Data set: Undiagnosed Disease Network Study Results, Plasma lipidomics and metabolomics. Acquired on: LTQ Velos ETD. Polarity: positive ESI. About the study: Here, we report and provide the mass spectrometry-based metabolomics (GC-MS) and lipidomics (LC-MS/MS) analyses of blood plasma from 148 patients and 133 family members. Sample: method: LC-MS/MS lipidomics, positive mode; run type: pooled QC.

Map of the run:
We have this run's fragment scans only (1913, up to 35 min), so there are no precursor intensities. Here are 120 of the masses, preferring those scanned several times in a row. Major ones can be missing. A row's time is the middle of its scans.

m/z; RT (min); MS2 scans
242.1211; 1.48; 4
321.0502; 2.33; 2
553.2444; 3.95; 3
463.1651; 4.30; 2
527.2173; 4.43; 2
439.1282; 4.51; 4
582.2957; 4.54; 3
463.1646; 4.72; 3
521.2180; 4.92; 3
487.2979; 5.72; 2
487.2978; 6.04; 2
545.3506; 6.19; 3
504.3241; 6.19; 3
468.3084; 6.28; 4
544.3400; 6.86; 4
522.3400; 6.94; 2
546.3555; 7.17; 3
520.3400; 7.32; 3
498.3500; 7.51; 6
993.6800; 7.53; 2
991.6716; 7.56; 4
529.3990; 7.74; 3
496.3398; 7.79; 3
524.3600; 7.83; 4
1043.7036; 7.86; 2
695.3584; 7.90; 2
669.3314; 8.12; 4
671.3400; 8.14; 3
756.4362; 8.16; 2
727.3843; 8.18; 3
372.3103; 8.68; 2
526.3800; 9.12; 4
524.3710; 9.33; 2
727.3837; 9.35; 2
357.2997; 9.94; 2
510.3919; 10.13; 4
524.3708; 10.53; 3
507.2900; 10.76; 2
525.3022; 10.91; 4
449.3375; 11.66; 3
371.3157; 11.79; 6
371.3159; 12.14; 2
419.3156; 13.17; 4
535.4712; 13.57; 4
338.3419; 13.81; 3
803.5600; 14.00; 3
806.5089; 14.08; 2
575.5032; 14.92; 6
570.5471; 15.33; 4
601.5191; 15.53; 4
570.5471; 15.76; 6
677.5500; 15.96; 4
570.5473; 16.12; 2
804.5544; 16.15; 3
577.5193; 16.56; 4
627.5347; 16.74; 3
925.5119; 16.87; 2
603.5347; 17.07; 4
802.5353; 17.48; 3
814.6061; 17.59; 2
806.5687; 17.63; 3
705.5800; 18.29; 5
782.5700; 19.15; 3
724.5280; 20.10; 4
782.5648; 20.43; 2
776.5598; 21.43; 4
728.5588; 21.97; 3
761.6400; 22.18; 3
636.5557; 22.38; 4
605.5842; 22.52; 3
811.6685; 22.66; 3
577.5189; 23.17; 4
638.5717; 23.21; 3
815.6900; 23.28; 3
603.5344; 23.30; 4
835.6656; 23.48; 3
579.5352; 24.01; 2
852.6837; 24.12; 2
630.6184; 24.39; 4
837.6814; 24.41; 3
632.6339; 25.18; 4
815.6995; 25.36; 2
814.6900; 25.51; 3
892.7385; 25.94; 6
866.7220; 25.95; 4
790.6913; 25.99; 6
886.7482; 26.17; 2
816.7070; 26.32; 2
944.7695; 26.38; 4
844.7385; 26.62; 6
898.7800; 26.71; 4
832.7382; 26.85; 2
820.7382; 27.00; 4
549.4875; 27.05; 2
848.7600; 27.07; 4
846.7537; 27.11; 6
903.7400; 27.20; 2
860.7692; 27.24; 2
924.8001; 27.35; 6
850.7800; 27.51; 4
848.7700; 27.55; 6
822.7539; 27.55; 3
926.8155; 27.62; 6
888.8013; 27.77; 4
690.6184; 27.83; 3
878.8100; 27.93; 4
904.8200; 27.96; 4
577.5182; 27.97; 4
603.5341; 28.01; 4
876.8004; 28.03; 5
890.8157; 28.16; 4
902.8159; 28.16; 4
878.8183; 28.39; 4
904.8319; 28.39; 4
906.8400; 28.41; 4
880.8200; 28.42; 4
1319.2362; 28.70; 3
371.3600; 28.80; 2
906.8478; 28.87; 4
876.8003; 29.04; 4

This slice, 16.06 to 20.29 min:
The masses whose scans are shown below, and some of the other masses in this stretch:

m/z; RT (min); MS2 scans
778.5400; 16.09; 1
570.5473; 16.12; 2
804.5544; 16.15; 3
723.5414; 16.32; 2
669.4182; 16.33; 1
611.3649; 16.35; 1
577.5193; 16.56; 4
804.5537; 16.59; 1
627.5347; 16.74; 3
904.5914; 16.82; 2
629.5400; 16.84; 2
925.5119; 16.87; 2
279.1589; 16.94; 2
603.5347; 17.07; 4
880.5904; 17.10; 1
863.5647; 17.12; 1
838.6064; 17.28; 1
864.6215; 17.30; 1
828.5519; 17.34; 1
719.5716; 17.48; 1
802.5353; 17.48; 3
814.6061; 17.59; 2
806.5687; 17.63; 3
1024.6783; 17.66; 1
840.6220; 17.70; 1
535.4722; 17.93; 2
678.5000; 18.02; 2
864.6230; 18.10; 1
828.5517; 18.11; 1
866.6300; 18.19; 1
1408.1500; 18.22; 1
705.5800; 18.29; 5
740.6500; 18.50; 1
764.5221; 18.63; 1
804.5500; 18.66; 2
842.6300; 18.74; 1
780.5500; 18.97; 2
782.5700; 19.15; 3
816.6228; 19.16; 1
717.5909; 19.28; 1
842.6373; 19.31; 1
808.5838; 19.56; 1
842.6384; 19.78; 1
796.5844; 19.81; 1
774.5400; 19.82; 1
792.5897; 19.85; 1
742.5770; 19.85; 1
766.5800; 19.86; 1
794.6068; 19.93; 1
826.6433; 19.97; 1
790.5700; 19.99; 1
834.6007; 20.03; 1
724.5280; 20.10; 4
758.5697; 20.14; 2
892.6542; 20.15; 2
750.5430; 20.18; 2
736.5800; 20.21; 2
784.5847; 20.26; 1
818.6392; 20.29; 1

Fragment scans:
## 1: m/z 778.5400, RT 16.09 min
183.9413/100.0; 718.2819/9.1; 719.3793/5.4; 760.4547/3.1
Best ion formula, uncertain: C44H77NO8P+. A better scan would help confirm this.

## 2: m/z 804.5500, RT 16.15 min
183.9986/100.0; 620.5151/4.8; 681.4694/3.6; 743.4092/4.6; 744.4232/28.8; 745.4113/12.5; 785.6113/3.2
Best ion formula, uncertain: C46H79NO8P+. A better scan would help confirm this.

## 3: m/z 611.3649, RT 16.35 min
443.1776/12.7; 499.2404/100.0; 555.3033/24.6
Best ion formula, uncertain: C40H52O3P+.
Possible structures for C40H51O3P [M+H]+ (probability): CC(C)(C)c1ccc(OP(Oc2ccc(-c3ccccc3)cc2)Oc2ccc(C(C)(C)C)cc2C(C)(C)C)c(C(C)(C)C)c1 (in silico), p=0.10; other, p=0.90
Assigned peaks: 555.3033 = C36H44O3P+ (C4H8 lost); 499.2404 = C32H36O3P+ (C8H16 lost); 443.1776 = C28H28O3P+ (C12H24 lost)

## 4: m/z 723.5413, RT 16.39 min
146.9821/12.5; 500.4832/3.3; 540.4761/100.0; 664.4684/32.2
A weak lead: SM 34:2;O2, C39H77N2O6P, [M+Na]+.
Assigned peaks: 664.4684 = C36H68NNaO6P+ (C3H9N lost); 146.9821 = C2H5NaO4P+

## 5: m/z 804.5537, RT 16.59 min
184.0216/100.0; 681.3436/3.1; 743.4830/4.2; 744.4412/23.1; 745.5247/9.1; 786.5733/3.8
Composition C46H79NO8P+; not identified further. A better scan would help confirm this.

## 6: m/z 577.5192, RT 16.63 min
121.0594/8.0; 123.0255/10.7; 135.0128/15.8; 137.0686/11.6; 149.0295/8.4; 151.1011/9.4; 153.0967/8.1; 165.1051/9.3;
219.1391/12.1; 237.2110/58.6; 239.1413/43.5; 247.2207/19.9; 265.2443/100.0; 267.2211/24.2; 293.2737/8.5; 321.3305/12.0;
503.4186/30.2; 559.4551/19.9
Composition C37H69O4+; not identified further. A better scan would help confirm this. Some main peaks are unassigned, so the spectrum may be mixed.

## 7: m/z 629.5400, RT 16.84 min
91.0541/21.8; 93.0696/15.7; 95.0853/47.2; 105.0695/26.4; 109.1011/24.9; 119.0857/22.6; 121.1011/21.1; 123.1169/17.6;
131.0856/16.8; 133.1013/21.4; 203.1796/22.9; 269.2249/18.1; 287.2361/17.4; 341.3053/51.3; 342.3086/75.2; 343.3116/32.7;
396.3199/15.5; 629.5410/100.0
Low-mass fragments fit 133.1013 C10H13+, 131.0856 C10H11+, 123.1169 C9H15+, 121.1011 C9H13+, 119.0857 C9H11+, 109.1011 C8H13+, 105.0695 C8H9+, 95.0853 C7H11+, 93.0696 C7H9+, 91.0541 C7H7+. Possible markers: 91.0541 (benzyl or tropylium). No formula scored well. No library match.

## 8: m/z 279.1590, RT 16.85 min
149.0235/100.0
Ion C16H23O4+, likely [M+H]+ of C16H22O4; structure open. Likely class: Benzene and substituted derivatives.
Assigned peaks: 149.0235 = C8H5O3+ (C8H18O lost)

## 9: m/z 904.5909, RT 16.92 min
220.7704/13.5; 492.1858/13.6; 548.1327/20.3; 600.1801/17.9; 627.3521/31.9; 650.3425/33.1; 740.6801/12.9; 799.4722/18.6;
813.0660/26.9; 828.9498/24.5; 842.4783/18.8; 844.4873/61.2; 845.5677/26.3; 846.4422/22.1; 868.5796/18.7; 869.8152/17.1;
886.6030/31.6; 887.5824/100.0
Best ion formula, uncertain: C47H87NO13P+.

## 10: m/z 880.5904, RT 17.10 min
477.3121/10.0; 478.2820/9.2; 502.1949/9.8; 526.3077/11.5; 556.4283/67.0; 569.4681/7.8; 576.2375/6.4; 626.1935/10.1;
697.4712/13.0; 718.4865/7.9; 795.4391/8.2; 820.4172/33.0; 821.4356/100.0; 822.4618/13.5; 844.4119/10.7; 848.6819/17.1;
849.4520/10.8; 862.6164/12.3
Best ion formula, uncertain: C45H87NO13P+. Some main peaks are unassigned, so the spectrum may be mixed.

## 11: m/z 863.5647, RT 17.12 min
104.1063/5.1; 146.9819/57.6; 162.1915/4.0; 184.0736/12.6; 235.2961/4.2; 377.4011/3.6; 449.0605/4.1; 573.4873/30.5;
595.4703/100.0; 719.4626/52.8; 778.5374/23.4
Ion C45H84O13P+, likely [M+H]+ of C45H83O13P; structure open. A better scan would help confirm this.
Assigned peaks: 595.4703 = C32H68O7P+; 573.4873 = C37H65O4+

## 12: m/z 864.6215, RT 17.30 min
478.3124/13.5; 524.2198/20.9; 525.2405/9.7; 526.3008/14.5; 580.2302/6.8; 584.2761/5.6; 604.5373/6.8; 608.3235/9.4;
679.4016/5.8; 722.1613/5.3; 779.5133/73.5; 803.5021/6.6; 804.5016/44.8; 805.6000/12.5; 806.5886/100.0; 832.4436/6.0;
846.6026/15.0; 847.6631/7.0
Best ion formula, uncertain: C46H90NO11S+. A better scan would help confirm this.

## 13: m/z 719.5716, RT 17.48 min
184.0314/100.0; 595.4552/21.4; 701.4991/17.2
A weak lead: SM 34:1;O3, C39H79N2O7P, [M+H]+. A better scan would help confirm this.

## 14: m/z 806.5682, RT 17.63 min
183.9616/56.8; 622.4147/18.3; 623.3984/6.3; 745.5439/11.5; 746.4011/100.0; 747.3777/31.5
Best ion formula, uncertain: C46H81NO8P+. A better scan would help confirm this. Some main peaks are unassigned, so the spectrum may be mixed.

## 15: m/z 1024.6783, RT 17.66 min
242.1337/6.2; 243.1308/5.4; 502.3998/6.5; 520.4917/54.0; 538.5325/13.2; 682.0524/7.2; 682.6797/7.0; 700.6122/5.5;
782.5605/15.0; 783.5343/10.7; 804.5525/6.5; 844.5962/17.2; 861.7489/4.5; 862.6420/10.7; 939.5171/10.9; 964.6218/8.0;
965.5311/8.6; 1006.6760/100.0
Composition C52H98NO18+; not identified further. A better scan would help confirm this.

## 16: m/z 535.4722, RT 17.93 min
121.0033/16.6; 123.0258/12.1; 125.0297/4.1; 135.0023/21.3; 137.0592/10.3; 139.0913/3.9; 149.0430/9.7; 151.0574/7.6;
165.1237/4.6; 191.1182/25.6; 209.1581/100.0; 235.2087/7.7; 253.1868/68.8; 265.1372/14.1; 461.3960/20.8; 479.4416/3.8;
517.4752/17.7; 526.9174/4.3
Composition C34H63O4+; not identified further. A better scan would help confirm this. Some main peaks are unassigned, so the spectrum may be mixed.

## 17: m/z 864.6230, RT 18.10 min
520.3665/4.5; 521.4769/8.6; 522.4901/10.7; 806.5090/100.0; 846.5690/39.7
Best ion formula, uncertain: C46H88NO13+. The selected precursor is its M+2 isotope peak.

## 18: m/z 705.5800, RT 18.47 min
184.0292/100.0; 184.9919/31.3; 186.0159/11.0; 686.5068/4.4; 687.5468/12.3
Best ion formula, uncertain: C40H82O7P+. A better scan would help confirm this.
Assigned peaks: 184.0292 = C8H9O3P+•

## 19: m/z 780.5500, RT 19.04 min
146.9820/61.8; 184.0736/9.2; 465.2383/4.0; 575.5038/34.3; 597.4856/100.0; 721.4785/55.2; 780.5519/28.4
Ion C42H80NNaO8P+, likely [M+Na]+ of C42H80NO8P; structure open.
Assigned peaks: 780.5519 = precursor; 721.4785 = C39H71NaO8P+ (C3H9N lost); 575.5038 = C37H67O4+; 146.9820 = C2H5NaO4P+

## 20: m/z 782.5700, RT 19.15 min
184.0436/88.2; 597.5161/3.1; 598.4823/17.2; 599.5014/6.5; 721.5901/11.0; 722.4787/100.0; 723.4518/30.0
Best ion formula, uncertain: C44H81NO8P+. Some main peaks are unassigned, so the spectrum may be mixed.

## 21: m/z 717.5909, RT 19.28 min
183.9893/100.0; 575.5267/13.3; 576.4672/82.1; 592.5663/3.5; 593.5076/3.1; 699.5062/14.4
Best ion formula, uncertain: C40H82N2O6P+. A better scan would help confirm this.

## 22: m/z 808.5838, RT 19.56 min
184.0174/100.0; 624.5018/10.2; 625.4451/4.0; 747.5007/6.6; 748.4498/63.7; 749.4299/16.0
Best ion formula, uncertain: C46H83NO8P+.

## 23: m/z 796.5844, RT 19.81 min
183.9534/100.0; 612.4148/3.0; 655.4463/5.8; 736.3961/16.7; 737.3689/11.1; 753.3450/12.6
Composition C45H83NO8P+; not identified further. A better scan would help confirm this. Some main peaks are unassigned, so the spectrum may be mixed.

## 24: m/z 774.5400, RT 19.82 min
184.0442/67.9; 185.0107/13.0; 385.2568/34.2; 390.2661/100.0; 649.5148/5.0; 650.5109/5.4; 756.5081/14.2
Best ion formula, uncertain: C45H77NO7P+. A better scan would help confirm this.

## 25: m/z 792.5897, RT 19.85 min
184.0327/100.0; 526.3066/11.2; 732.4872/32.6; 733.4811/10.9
Best ion formula, uncertain: C46H83NO7P+. A better scan would help confirm this.

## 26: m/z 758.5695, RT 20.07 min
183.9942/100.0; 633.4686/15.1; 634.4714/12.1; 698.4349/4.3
Best ion formula, uncertain: C42H81NO8P+. A better scan would help confirm this.

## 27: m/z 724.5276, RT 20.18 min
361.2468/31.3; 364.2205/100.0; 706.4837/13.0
Probably PE 36:3, C41H76NO8P, as [M+H-H2O]+. A better scan would help confirm this.

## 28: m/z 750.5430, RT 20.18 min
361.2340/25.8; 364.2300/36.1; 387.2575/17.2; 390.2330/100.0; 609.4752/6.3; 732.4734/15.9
A weak lead: PE 38:4, C43H78NO8P, [M+H-H2O]+. A better scan would help confirm this.

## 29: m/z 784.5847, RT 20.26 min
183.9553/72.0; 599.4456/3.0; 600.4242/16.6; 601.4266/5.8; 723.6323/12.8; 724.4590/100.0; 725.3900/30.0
Best ion formula, uncertain: C44H83NO8P+. Some main peaks are unassigned, so the spectrum may be mixed.

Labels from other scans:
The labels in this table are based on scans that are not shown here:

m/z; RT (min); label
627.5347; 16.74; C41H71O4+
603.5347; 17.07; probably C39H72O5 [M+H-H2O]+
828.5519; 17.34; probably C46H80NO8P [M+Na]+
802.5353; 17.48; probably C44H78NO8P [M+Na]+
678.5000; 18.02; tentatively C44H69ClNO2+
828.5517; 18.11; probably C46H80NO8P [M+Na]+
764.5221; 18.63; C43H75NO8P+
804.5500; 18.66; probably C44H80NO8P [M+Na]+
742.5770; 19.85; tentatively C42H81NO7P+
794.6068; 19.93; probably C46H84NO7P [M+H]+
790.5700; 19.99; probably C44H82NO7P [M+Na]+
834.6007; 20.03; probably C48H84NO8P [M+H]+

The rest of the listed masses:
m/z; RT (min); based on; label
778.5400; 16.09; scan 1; tentatively C44H77NO8P+
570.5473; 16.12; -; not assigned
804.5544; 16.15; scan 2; tentatively C46H79NO8P+
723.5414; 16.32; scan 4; tentatively SM 34:2;O2, C39H77N2O6P [M+Na]+
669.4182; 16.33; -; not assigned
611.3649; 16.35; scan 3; tentatively C40H52O3P+
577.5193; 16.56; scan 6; probably C37H69O4+ (the spectrum may be mixed)
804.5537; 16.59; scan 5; probably C46H79NO8P+
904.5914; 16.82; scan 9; tentatively C47H87NO13P+
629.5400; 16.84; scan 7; not assigned
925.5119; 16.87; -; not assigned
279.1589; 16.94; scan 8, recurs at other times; probably C16H22O4 [M+H]+ (perhaps background, or a peak's tail)
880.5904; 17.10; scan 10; tentatively C45H87NO13P+ (the spectrum may be mixed)
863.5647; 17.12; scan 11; probably C45H83O13P [M+H]+
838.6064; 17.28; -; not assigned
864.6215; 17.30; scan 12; tentatively C46H90NO11S+
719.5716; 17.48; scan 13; tentatively SM 34:1;O3, C39H79N2O7P [M+H]+
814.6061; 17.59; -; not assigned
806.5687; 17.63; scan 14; tentatively C46H81NO8P+ (the spectrum may be mixed)
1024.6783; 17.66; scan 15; probably C52H98NO18+
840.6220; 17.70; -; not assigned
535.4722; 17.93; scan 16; probably C34H63O4+ (the spectrum may be mixed)
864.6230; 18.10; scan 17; perhaps an isotope peak of C46H88NO13+
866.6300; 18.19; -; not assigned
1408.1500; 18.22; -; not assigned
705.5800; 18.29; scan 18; tentatively C40H82O7P+
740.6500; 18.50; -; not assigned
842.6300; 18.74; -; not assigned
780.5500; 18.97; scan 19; probably C42H80NO8P [M+Na]+
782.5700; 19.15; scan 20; tentatively C44H81NO8P+ (the spectrum may be mixed)
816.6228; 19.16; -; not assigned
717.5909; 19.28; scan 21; tentatively C40H82N2O6P+
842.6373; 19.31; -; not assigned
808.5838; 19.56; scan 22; tentatively C46H83NO8P+
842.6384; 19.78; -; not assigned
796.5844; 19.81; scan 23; probably C45H83NO8P+ (the spectrum may be mixed)
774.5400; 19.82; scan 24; tentatively C45H77NO7P+
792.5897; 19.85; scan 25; tentatively C46H83NO7P+
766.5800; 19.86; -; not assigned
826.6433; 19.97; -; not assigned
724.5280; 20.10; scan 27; likely PE 36:3, C41H76NO8P [M+H-H2O]+
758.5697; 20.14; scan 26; tentatively C42H81NO8P+
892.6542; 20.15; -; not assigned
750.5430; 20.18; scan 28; tentatively PE 38:4, C43H78NO8P [M+H-H2O]+
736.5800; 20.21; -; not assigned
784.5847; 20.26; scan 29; tentatively C44H83NO8P+ (the spectrum may be mixed)
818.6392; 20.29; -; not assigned